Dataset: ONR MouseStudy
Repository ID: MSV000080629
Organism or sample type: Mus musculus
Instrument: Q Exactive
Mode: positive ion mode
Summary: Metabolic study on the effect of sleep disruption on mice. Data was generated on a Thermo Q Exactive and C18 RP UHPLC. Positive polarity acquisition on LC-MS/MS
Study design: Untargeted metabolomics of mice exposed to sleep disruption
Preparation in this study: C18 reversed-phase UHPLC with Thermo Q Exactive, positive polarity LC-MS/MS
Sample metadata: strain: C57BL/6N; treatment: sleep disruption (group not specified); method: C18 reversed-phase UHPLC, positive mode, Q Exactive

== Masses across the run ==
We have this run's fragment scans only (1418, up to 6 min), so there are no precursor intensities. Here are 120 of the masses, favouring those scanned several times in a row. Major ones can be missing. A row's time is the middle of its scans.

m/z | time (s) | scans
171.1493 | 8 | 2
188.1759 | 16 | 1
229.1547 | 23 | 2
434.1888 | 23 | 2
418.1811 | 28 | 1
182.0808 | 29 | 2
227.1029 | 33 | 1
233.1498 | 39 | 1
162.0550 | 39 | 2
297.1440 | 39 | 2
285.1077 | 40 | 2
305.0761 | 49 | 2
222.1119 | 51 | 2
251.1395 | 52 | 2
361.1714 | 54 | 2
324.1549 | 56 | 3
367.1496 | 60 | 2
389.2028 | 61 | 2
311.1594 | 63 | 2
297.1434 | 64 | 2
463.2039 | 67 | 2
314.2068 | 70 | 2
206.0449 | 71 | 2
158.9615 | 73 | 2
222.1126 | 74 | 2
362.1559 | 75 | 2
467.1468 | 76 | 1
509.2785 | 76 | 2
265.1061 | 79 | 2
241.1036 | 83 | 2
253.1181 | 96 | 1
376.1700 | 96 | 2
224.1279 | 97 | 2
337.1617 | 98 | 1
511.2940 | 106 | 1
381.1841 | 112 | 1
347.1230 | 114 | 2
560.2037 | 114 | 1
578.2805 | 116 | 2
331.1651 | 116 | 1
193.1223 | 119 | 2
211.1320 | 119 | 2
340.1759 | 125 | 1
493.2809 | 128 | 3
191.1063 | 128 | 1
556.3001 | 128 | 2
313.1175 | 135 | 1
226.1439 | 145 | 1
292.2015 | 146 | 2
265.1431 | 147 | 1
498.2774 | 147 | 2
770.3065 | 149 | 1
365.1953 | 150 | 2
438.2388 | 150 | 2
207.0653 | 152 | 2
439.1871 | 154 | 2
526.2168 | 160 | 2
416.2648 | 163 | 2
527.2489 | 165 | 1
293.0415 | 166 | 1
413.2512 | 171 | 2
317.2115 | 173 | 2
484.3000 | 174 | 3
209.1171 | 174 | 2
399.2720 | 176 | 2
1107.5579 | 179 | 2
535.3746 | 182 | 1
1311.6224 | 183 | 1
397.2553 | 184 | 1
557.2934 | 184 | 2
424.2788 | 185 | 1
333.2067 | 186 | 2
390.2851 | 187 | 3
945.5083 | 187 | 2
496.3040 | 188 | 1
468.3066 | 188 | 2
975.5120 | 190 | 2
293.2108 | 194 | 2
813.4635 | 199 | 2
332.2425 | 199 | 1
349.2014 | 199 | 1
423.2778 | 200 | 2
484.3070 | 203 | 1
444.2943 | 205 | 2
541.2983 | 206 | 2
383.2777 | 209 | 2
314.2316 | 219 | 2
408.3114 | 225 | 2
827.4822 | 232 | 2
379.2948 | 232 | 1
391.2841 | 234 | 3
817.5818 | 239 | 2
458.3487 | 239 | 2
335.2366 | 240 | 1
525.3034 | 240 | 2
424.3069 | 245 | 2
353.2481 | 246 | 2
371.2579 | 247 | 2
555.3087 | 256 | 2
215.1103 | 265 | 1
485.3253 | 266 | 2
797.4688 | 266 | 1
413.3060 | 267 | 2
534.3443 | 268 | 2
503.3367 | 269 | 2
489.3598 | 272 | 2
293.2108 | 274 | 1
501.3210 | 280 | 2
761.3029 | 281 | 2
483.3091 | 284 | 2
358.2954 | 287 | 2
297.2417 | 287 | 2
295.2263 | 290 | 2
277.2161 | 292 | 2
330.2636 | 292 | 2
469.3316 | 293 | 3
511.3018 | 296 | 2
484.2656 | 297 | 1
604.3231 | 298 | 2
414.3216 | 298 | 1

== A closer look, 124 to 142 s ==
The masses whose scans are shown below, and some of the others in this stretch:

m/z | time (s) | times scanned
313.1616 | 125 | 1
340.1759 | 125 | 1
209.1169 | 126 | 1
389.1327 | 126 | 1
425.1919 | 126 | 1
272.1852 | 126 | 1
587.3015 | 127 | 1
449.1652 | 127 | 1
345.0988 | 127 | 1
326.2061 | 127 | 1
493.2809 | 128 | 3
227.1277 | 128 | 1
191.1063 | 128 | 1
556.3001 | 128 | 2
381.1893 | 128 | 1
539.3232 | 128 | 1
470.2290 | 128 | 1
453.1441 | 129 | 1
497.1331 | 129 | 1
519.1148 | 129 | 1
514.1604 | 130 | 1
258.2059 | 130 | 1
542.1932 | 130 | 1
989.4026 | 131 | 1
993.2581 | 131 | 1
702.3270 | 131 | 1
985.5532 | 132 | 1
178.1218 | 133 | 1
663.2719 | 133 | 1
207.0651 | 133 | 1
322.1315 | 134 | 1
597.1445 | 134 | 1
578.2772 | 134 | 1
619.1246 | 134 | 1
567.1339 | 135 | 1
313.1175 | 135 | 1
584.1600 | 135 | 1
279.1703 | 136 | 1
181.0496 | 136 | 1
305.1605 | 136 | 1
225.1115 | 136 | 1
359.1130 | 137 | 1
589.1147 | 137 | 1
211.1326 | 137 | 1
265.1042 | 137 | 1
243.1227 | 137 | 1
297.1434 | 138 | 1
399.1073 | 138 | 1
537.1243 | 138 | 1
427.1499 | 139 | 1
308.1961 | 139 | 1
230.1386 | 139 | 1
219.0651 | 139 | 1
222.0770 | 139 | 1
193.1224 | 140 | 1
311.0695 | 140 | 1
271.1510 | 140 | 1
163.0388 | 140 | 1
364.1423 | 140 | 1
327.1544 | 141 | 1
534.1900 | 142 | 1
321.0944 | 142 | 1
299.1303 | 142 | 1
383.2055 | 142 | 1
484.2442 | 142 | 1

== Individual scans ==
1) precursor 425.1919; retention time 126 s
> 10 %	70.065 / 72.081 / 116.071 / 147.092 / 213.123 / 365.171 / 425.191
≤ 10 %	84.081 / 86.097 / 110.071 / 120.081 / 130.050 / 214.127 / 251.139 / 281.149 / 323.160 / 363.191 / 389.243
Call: Best ion formula, uncertain: C20H29N2O8+. A better scan would help confirm this.
Peak assignments: 425.191: C20H29N2O8+ precursor; 365.171: C18H25N2O6+ (C2H4O2 lost); 363.191: C19H27N2O5+ (CH2O3 lost); 323.160: C16H23N2O5+; 281.149: C14H21N2O4+; 251.139: C13H19N2O3+; 213.123: C10H17N2O3+; 147.092: C9H11N2+; 130.050: C5H8NO3+; 120.081: C8H10N+; 116.071: C5H10NO2+; 86.097: C5H12N+; 84.081: C5H10N+; 72.081: C4H10N+; 70.065: C4H8N+

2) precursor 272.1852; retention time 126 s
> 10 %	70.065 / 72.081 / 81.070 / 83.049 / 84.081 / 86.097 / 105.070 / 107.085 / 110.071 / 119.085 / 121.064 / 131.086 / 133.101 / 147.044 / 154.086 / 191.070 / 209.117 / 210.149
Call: Best ion formula, uncertain: C14H26NO4+. A better scan would help confirm this.
Peak assignments: 210.149: C12H20NO2+ (C2H6O2 lost); 209.117: C12H17O3+; 154.086: C8H12NO2+; 147.044: C9H7O2+; 133.101: C10H13+; 131.086: C10H11+; 121.064: C8H9O+; 119.085: C9H11+; 107.085: C8H11+; 105.070: C8H9+; 86.097: C5H12N+; 84.081: C5H10N+; 83.049: C5H7O+; 81.070: C6H9+; 72.081: C4H10N+; 70.065: C4H8N+

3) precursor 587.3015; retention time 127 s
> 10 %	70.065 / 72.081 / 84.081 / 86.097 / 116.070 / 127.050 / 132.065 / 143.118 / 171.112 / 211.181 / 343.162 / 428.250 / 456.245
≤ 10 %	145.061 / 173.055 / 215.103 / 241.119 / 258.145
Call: Ion C25H43N6O10+, likely [M+H]+ of C25H42N6O10; structure open. A better scan would help confirm this.
Peak assignments: 456.245: C20H34N5O7+; 258.145: C11H20N3O4+; 211.181: C12H23N2O+; 173.055: C6H9N2O4+; 171.112: C8H15N2O2+; 145.061: C5H9N2O3+; 143.118: C7H15N2O+; 132.065: C5H10NO3+; 127.050: C5H7N2O2+; 116.070: C5H10NO2+; 86.097: C5H12N+; 84.081: C5H10N+; 72.081: C4H10N+; 70.065: C4H8N+

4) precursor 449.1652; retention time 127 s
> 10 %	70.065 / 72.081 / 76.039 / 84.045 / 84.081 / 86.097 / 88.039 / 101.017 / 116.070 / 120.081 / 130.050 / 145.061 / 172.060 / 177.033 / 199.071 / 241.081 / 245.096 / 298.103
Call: Small ions: 145.061 C5H9N2O3+, 130.050 C5H8NO3+, 120.081 C8H10N+, 116.070 C5H10NO2+, 88.039 C3H6NO2+, 86.097 C5H12N+, 84.081 C5H10N+, 84.045 C4H6NO+, 76.039 C2H6NO2+, 72.081 C4H10N+, 70.065 C4H8N+. Often a marker: 86.097 (leucine or isoleucine immonium), 84.081 (lysine or pipecolate immonium), 84.045 (glutamate or glutamine fragment); isomers are possible.

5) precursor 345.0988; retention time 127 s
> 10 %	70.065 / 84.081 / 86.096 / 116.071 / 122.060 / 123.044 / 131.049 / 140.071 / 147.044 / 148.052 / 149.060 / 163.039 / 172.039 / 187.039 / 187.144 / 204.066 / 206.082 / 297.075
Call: Small ions: 116.071 C5H10NO2+, 86.096 C5H12N+, 84.081 C5H10N+, 70.065 C4H8N+. Often a marker: 86.096 (leucine or isoleucine immonium), 84.081 (lysine or pipecolate immonium), 70.065 (proline immonium); isomers are possible.

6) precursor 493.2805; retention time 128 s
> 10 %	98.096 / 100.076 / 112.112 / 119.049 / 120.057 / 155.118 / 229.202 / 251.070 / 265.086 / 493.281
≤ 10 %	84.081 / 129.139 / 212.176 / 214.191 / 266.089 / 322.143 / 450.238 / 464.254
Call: [M+H]+ of C28H36N4O4; a weak lead is O=C1C2c3cc(ccc3OC2c2ccc(O)cc2)C2CC(O)=NCCCN1CCCCNCCCN2 or something close to it. Class: 2-arylbenzofuran flavonoids.
Ranked candidates for C28H36N4O4 [M+H]+: O=C1C2c3cc(ccc3OC2c2ccc(O)cc2)C2CC(O)=NCCCN1CCCCNCCCN2 0.35; O=C1CC2NCCCNCCCCN(CCCN1)C(=O)C=Cc1ccc(O)c(c1)Oc1ccc2cc1 0.12; O=C1CC2NCCCNCCCCN(CCCN1)C(=O)C1c3c(cccc32)OC1c1ccc(O)cc1 0.11; O=C1CC2NCCCCNCCCN(CCCN1)C(=O)C1c3cc2ccc3OC1c1ccc(O)cc1 0.06; none of these 0.36
Peak assignments: 493.281: C28H37N4O4+ precursor; 464.254: C27H34N3O4+ (CH3N lost); 450.238: C26H32N3O4+ (C2H5N lost); 322.143: C20H20NO3+; 265.086: C17H13O3+; 251.070: C16H11O3+; 229.202: C11H25N4O+; 214.191: C11H24N3O+; 212.176: C11H22N3O+; 155.118: C8H15N2O+; 129.139: C7H17N2+; 120.057: C8H8O+•; 119.049: C8H7O+; 112.112: C7H14N+; 100.076: C5H10NO+; 98.096: C6H12N+; 84.081: C5H10N+

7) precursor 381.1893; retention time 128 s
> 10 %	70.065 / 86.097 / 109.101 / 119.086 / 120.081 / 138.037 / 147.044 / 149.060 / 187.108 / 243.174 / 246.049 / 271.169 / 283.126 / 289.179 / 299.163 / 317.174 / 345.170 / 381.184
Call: Mass differences fit CH2O2 + H2O to 317.174. Small ions: 120.081 C8H10N+, 119.086 C9H11+, 109.101 C8H13+, 86.097 C5H12N+, 70.065 C4H8N+. Often a marker: 120.081 (phenylalanine immonium), 86.097 (leucine or isoleucine immonium), 70.065 (proline immonium); isomers are possible.

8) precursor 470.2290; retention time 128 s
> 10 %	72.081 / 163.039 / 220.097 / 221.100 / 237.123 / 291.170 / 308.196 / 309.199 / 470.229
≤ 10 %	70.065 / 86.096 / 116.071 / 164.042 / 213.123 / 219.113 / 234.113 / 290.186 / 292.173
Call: [M+H]+ of C25H31N3O6; a weak lead is NCCCN(CCCCNC(=O)C=Cc1ccc(O)c(O)c1)C(=O)C=Cc1ccc(O)c(O)c1 or something close to it.
Peak assignments: 470.229: C25H32N3O6+ precursor; 308.196: C16H26N3O3+; 291.170: C16H23N2O3+; 237.123: C12H17N2O3+; 234.113: C13H16NO3+; 220.097: C12H14NO3+; 213.123: C10H17N2O3+; 163.039: C9H7O3+; 86.096: C5H12N+; 72.081: C4H10N+; 70.065: C4H8N+

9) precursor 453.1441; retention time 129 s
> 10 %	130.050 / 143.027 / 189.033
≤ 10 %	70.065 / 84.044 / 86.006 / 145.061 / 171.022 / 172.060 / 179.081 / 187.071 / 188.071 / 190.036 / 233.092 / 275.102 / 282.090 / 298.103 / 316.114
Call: Ion C19H25N4O7S+, likely [M+H]+ of C19H24N4O7S; structure open.
Ranked candidates for C19H24N4O7S [M+H]+: CC(=O)NC(CCC(=O)NC(CSC=Nc1ccccc1)C(=O)NCC(=O)O)C(=O)O (in silico) 0.18; none of these 0.82
Peak assignments: 316.114: C12H18N3O7+; 282.090: C12H16N3O3S+; 233.092: C12H13N2O3+; 188.071: C11H10NO2+; 179.081: C9H11N2O2+; 145.061: C5H9N2O3+; 143.027: C5H7N2OS+; 130.050: C5H8NO3+; 84.044: C4H6NO+

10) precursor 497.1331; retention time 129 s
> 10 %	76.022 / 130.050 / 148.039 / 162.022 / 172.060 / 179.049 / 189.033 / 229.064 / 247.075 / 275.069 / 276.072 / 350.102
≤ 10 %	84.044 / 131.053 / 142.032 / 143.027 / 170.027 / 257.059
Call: Ion C20H25N4O9S+, likely [M+H]+ of C20H24N4O9S; structure open. Class: Carboxylic acids and derivatives.
Peak assignments: 350.102: C12H20N3O7S+; 172.060: C7H10NO4+; 170.027: C7H8NO2S+; 162.022: C5H8NO3S+; 148.039: C8H6NO2+; 143.027: C5H7N2OS+; 142.032: C6H8NOS+; 130.050: C5H8NO3+; 84.044: C4H6NO+; 76.022: C2H6NS+

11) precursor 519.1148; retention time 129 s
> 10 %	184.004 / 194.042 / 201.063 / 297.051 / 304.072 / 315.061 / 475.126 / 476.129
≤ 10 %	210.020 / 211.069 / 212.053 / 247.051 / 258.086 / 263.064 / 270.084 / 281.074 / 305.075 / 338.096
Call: Comes out with scan 10, and together they fit one molecule, C20H24N4O9S, as [M+H]+ there and [M+Na]+ here. The ion is then C20H24N4NaO9S+.
Peak assignments: 475.126: C19H24N4NaO7S+ (CO2 lost); 201.063: C9H10N2NaO2+; 194.042: C7H9NNaO4+

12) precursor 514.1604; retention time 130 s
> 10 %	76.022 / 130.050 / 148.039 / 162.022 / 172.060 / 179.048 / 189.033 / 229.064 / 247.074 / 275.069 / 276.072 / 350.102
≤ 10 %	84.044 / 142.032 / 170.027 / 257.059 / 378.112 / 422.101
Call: Comes out with scan 10, and the two masses fit one molecule, C20H24N4O9S, as [M+H]+ there and [M+NH4]+ here. So this ion is probably C20H28N5O9S+.
Peak assignments: 422.101: C18H20N3O7S+ (C2H8N2O2 lost); 378.112: C17H20N3O5S+; 350.102: C12H20N3O7S+; 172.060: C7H10NO4+; 170.027: C7H8NO2S+; 162.022: C5H8NO3S+; 148.039: C8H6NO2+; 142.032: C6H8NOS+; 130.050: C5H8NO3+; 84.044: C4H6NO+; 76.022: C2H6NS+

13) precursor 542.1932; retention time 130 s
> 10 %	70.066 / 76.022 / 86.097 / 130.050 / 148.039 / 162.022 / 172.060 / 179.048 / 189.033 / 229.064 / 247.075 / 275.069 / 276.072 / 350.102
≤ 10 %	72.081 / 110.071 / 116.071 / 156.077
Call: Small ions: 130.050 C5H8NO3+, 116.071 C5H10NO2+, 86.097 C5H12N+, 72.081 C4H10N+, 70.066 C4H8N+.

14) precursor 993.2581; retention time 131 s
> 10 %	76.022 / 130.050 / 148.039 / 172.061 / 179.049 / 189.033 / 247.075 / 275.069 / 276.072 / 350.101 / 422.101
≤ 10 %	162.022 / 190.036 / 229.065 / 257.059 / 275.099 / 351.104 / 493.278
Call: Appears at about the same time as scan 10, and the two masses fit one molecule, C20H24N4O9S, as [M+H]+ there and [2M+H]+ here. That would make the ion C40H49N8O18S2+.
Peak assignments: 172.061: C7H10NO4+; 162.022: C5H8NO3S+; 130.050: C5H8NO3+; 76.022: C2H6NS+

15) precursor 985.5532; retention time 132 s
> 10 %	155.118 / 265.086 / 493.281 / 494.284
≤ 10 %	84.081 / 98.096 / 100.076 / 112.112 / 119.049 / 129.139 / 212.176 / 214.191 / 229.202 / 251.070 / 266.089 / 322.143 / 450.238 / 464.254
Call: Elutes with scan 6, and together they fit one molecule, C28H36N4O4, as [M+H]+ there and [2M+H]+ here. So this ion is probably C56H73N8O8+.
Peak assignments: 251.070: C16H11O3+; 229.202: C11H25N4O+; 214.191: C11H24N3O+; 155.118: C8H15N2O+; 98.096: C6H12N+

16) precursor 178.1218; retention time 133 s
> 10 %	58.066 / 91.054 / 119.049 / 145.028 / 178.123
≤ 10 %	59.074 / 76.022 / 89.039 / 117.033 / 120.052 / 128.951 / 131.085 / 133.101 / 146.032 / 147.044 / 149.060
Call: The ion is C11H16NO+. A better scan would help confirm this.
Ranked candidates for C11H16NO [M]+: (3-formylphenyl)methyl-trimethylazanium, C[N+](C)(C)Cc1cccc(C=O)c1 0.06; (2-formylphenyl)methyl-trimethylazanium, C[N+](C)(C)Cc1ccccc1C=O 0.04; none of these 0.90
Peak assignments: 178.123: C11H16NO+ precursor; 119.049: C8H7O+ (C3H9N lost); 91.054: C7H7+ (C4H9NO lost); 89.039: C7H5+ (C4H11NO lost); 58.066: C3H8N+

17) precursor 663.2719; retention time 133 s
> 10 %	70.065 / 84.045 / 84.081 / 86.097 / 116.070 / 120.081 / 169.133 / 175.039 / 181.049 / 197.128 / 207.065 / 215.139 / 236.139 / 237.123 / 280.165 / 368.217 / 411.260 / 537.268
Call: Tentative formulas, best first: C27H43N4O15+, score 0.61. If right, neutral C27H42N4O15, [M+H]+. If C27H43N4O15+: peaks explained: 537.268 C23H41N2O12+, 368.217 C18H30N3O5+, 280.165 C14H22N3O3+, 237.123 C12H17N2O3+, 236.139 C12H18N3O2+, 215.139 C10H19N2O3+, 207.065 C11H11O4+, 197.128 C10H17N2O2+, 181.049 C9H9O4+, 175.039 C10H7O3+, 169.133 C9H17N2O+, 120.081 C8H10N+, 116.070 C5H10NO2+, 86.097 C5H12N+, 84.081 C5H10N+, 84.045 C4H6NO+, 70.065 C4H8N+.

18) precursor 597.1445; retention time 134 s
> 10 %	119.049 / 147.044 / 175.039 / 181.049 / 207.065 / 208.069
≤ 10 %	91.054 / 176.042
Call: Best ion formula, uncertain: C26H29O16+. Class: Organooxygen compounds.
Peak assignments: 207.065: C11H11O4+; 181.049: C9H9O4+; 175.039: C10H7O3+; 147.044: C9H7O2+; 119.049: C8H7O+

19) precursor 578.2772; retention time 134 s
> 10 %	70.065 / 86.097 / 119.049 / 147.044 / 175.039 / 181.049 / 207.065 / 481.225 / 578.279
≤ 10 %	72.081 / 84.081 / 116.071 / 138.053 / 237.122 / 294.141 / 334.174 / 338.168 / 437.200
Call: Best ion formula, uncertain: C25H41N5NaO9+.
Peak assignments: 578.279: C25H41N5NaO9+ precursor; 481.225: C20H34N4NaO8+ (C5H7NO lost); 437.200: C18H30N4NaO7+; 237.122: C10H18N2NaO3+; 175.039: C10H7O3+; 147.044: C9H7O2+; 138.053: C5H9NNaO2+; 119.049: C8H7O+; 116.071: C5H10NO2+; 86.097: C5H12N+; 84.081: C5H10N+; 72.081: C4H10N+; 70.065: C4H8N+

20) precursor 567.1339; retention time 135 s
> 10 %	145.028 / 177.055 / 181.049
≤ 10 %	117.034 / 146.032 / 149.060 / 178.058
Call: Best ion formula, uncertain: C25H27O15+.
Ranked candidates for C25H26O15 [M+H]+: COc1cc(C=CC(=O)OC(C(=O)O)C(O)C(O)C(OC(=O)c2cc(OC)c(O)c(OC)c2)C(=O)O)ccc1O (in silico) 0.13; none of these 0.87
Peak assignments: 181.049: C9H9O4+; 177.055: C10H9O3+; 145.028: C9H5O2+; 117.034: C8H5O+

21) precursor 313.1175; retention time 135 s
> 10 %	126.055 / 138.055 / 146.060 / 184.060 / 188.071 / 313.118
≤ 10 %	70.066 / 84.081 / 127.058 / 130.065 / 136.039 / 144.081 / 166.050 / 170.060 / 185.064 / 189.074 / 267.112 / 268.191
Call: [M+H]+ of C17H16N2O4; best candidate, uncertain: Calipyridone C, Cc1cc(O)cc(=O)n1C(Cc1c[nH]c2ccccc12)C(=O)O.
Ranked candidates for C17H16N2O4 [M+H]+: Calipyridone C, Cc1cc(O)cc(=O)n1C(Cc1c[nH]c2ccccc12)C(=O)O 0.51; 2-(2,6-dihydroxyanilino)-3-(1H-indol-3-yl)propanoic acid, O=C(O)C(Cc1c[nH]c2ccccc12)Nc1c(O)cccc1O 0.03; none of these 0.46
Peak assignments: 313.118: C17H17N2O4+ precursor; 188.071: C11H10NO2+; 184.060: C8H10NO4+; 170.060: C11H8NO+; 146.060: C9H8NO+; 144.081: C10H10N+; 138.055: C7H8NO2+; 136.039: C7H6NO2+; 130.065: C9H8N+; 126.055: C6H8NO2+

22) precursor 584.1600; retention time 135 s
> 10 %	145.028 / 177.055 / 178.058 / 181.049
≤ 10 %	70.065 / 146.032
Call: Best ion formula, uncertain: C25H30NO15+.
Ranked candidates for C25H26O15 [M+NH4]+: COc1cc(C=CC(=O)OC(C(=O)O)C(O)C(O)C(OC(=O)c2cc(OC)c(O)c(OC)c2)C(=O)O)ccc1O (in silico) 0.09; COc1cc(C=CC(=O)OC(C(O)C(=O)O)C(O)C(OC(=O)c2cc(OC)c(O)c(OC)c2)C(=O)O)ccc1O (in silico) 0.04; none of these 0.87
Peak assignments: 181.049: C9H9O4+; 177.055: C10H9O3+; 145.028: C9H5O2+

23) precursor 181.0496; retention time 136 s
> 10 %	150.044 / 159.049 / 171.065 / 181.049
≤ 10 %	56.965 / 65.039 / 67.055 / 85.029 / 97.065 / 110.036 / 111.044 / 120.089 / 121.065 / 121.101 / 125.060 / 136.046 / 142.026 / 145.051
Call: The ion is C9H9O4+.

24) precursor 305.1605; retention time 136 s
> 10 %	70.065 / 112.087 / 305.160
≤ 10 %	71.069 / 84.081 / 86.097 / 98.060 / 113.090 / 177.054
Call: Best ion formula, uncertain: C15H21N4O3+.
Ranked candidates for C15H20N4O3 [M+H]+: COc1cc(C=CC(=O)NC2CCCN2C(=N)N)ccc1O (in silico) 0.13; none of these 0.87
Peak assignments: 305.160: C15H21N4O3+ precursor; 112.087: C5H10N3+; 70.065: C4H8N+

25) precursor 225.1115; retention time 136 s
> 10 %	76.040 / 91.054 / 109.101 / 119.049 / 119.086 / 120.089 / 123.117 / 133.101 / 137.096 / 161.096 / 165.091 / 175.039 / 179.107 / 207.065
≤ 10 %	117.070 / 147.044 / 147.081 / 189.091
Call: Ion C12H17O4+, likely [M+H]+ of C12H16O4; structure open.
Peak assignments: 189.091: C12H13O2+ (2 H2O lost); 179.107: C11H15O2+ (CH2O2 lost); 165.091: C10H13O2+ (C2H4O2 lost); 161.096: C11H13O+ (CH2O2 + H2O lost); 147.081: C10H11O+ (C2H6O3 lost); 147.044: C9H7O2+; 137.096: C9H13O+ (C3H4O3 lost); 133.101: C10H13+ (C2H4O4 lost); 123.117: C9H15+; 119.086: C9H11+; 119.049: C8H7O+; 117.070: C9H9+; 109.101: C8H13+; 91.054: C7H7+

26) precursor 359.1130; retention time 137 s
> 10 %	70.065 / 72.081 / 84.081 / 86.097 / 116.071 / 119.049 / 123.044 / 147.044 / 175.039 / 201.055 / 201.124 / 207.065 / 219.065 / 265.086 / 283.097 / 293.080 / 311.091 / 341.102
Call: Mass differences fit H2O to 341.102. Small ions: 116.071 C5H10NO2+, 86.097 C5H12N+, 84.081 C5H10N+, 72.081 C4H10N+, 70.065 C4H8N+. Often a marker: 86.097 (leucine or isoleucine immonium), 84.081 (lysine or pipecolate immonium), 70.065 (proline immonium); isomers are possible.

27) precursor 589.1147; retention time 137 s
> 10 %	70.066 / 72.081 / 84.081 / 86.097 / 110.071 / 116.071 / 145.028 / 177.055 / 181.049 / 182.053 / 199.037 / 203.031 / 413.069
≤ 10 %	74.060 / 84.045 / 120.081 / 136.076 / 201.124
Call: Small ions: 120.081 C8H10N+, 116.071 C5H10NO2+, 86.097 C5H12N+, 84.081 C5H10N+, 84.045 C4H6NO+, 74.060 C3H8NO+, 72.081 C4H10N+, 70.066 C4H8N+. Often a marker: 86.097 (leucine or isoleucine immonium), 84.081 (lysine or pipecolate immonium), 70.066 (proline immonium); isomers are possible.

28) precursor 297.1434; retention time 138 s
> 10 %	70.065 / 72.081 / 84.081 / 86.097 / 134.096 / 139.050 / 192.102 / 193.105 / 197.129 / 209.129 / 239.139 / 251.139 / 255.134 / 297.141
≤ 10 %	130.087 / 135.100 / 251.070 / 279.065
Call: Ion C14H21N2O5+, likely [M+H]+ of C14H20N2O5; structure open. Class: Carboxylic acids and derivatives.
Peak assignments: 297.141: C14H21N2O5+ precursor; 255.134: C12H19N2O4+ (C2H2O lost); 251.139: C13H19N2O3+ (CH2O2 lost); 239.139: C12H19N2O3+ (C2H2O2 lost); 209.129: C11H17N2O2+ (C3H4O3 lost); 197.129: C10H17N2O2+; 192.102: C11H14NO2+; 139.050: C6H7N2O2+; 134.096: C9H12N+; 130.087: C6H12NO2+; 86.097: C5H12N+; 84.081: C5H10N+; 72.081: C4H10N+; 70.065: C4H8N+

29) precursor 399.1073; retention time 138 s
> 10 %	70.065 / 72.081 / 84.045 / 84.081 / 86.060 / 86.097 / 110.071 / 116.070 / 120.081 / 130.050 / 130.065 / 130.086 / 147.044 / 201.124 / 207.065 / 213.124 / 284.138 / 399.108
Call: Small ions: 130.065 C9H8N+, 130.050 C5H8NO3+, 120.081 C8H10N+, 116.070 C5H10NO2+, 86.097 C5H12N+, 86.060 C4H8NO+, 84.081 C5H10N+, 84.045 C4H6NO+, 72.081 C4H10N+, 70.065 C4H8N+. Often a marker: 86.097 (leucine or isoleucine immonium), 84.081 (lysine or pipecolate immonium), 84.045 (glutamate or glutamine fragment); isomers are possible.

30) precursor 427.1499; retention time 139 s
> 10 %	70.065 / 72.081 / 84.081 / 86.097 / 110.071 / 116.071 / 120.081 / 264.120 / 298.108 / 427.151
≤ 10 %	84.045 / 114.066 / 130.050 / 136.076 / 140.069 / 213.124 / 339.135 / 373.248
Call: Mass differences fit C5H7NO3 to 298.108. Small ions: 130.050 C5H8NO3+, 120.081 C8H10N+, 116.071 C5H10NO2+, 86.097 C5H12N+, 84.081 C5H10N+, 84.045 C4H6NO+, 72.081 C4H10N+, 70.065 C4H8N+. Often a marker: 120.081 (phenylalanine immonium), 86.097 (leucine or isoleucine immonium), 84.081 (lysine or pipecolate immonium); isomers are possible.

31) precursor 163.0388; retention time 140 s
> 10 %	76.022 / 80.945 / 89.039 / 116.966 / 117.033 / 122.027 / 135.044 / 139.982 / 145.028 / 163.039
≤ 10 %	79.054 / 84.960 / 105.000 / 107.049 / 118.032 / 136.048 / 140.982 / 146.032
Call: [M+H-H2O]+ of C9H8O4; a weak lead is Caffeic acid, O=C(O)C=Cc1ccc(O)c(O)c1 or something close to it.

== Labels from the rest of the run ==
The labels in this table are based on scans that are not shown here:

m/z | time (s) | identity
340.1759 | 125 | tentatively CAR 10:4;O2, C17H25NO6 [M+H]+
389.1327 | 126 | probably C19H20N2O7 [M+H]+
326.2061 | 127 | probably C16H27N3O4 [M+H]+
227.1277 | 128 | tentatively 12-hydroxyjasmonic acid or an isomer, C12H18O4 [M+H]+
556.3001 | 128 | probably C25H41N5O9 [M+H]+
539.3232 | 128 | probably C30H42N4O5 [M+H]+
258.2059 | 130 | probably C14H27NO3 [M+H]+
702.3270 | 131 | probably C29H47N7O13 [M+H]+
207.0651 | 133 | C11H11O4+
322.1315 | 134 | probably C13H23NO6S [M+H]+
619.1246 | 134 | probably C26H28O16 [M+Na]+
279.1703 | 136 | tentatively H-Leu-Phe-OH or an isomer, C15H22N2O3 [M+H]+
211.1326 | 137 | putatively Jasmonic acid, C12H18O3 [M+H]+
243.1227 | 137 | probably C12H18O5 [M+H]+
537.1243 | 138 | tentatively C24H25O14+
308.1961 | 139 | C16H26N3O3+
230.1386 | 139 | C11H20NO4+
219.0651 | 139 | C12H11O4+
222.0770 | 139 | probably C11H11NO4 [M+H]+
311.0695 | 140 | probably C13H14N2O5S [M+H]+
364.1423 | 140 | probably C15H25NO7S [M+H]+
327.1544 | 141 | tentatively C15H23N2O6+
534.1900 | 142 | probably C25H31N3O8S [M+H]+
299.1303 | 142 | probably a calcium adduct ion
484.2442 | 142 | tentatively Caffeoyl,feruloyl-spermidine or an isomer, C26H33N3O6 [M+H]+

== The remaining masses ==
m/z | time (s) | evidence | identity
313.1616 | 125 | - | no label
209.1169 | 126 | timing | probably [M+H-H2O]+ of the molecule that gives 227.1277 (tentatively 12-hydroxyjasmonic acid or an isomer)
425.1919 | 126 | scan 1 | tentatively C20H29N2O8+
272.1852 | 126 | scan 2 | tentatively C14H26NO4+
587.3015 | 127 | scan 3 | probably C25H42N6O10 [M+H]+
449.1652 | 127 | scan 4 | no label
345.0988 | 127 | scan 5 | no label
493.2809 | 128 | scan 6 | tentatively O=C1C2c3cc(ccc3OC2c2ccc(O)cc2)C2CC(O)=NCCCN1CCCCNCCCN2 or an isomer, C28H36N4O4 [M+H]+
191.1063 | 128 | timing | probably [M+H-2H2O]+ of the molecule that gives 227.1277 (tentatively 12-hydroxyjasmonic acid or an isomer)
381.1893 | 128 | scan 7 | no label
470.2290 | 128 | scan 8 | tentatively NCCCN(CCCCNC(=O)C=Cc1ccc(O)c(O)c1)C(=O)C=Cc1ccc(O)c(O)c1 or an isomer, C25H31N3O6 [M+H]+
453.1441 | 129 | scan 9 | probably C19H24N4O7S [M+H]+
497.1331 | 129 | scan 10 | probably C20H24N4O9S [M+H]+
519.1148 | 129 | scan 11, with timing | probably [M+Na]+ of the molecule that gives 497.1331 (C20H24N4O9S)
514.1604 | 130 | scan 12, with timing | probably [M+NH4]+ of the molecule that gives 497.1331 (C20H24N4O9S)
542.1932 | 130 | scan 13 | no label
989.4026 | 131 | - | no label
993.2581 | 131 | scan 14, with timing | probably [2M+H]+ of the molecule that gives 497.1331 (C20H24N4O9S)
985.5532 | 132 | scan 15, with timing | probably [2M+H]+ of the molecule that gives 493.2809 (C28H36N4O4)
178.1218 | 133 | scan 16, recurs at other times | probably C11H16NO+ (perhaps background, or a peak's tail)
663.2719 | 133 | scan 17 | no label
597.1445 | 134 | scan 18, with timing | probably [M+H]+ of the molecule that gives 619.1246 (C26H28O16)
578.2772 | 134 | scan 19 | tentatively C25H41N5NaO9+
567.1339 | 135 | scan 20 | tentatively C25H27O15+
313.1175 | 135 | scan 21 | tentatively Calipyridone C, C17H16N2O4 [M+H]+
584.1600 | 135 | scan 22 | tentatively C25H30NO15+
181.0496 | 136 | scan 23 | probably C9H9O4+
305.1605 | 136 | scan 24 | tentatively C15H21N4O3+
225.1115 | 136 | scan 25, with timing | probably [M+H-H2O]+ of the molecule that gives 243.1227 (C12H18O5)
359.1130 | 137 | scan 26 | no label
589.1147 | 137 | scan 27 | no label
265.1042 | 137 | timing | probably [M+Na]+ of the molecule that gives 243.1227 (C12H18O5)
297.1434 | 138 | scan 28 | probably C14H20N2O5 [M+H]+
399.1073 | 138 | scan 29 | no label
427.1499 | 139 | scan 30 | no label
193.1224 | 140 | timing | probably [M+H-H2O]+ of the molecule that gives 211.1326 (putatively Jasmonic acid)
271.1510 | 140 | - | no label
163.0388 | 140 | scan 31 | tentatively Caffeic acid or an isomer, C9H8O4 [M+H-H2O]+
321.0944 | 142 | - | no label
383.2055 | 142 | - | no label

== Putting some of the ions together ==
- At 128 s, 2 masses probably come from one molecule, tentatively O=C1C2c3cc(ccc3OC2c2ccc(O)cc2)C2CC(O)=NCCCN1CCCCNCCCN2 or an isomer (C28H36N4O4): 493.2809 [M+H]+ and 985.5532 [2M+H]+.
- At 128 s, 3 masses probably come from one molecule, tentatively 12-hydroxyjasmonic acid or an isomer (C12H18O4): 227.1277 [M+H]+, 209.1169 [M+H-H2O]+ and 191.1063 [M+H-2H2O]+.
- At 129 s, 4 masses probably come from one molecule, C20H24N4O9S: 497.1331 [M+H]+, 519.1148 [M+Na]+, 514.1604 [M+NH4]+ and 993.2581 [2M+H]+.
- At 134 s, 2 masses probably come from one molecule, C26H28O16: 619.1246 [M+Na]+ and 597.1445 [M+H]+.
- At 137 s, 2 masses probably come from one molecule, putatively Jasmonic acid (C12H18O3): 211.1326 [M+H]+ and 193.1224 [M+H-H2O]+.
- At 137 s, 3 masses probably come from one molecule, C12H18O5: 243.1227 [M+H]+, 265.1042 [M+Na]+ and 225.1115 [M+H-H2O]+.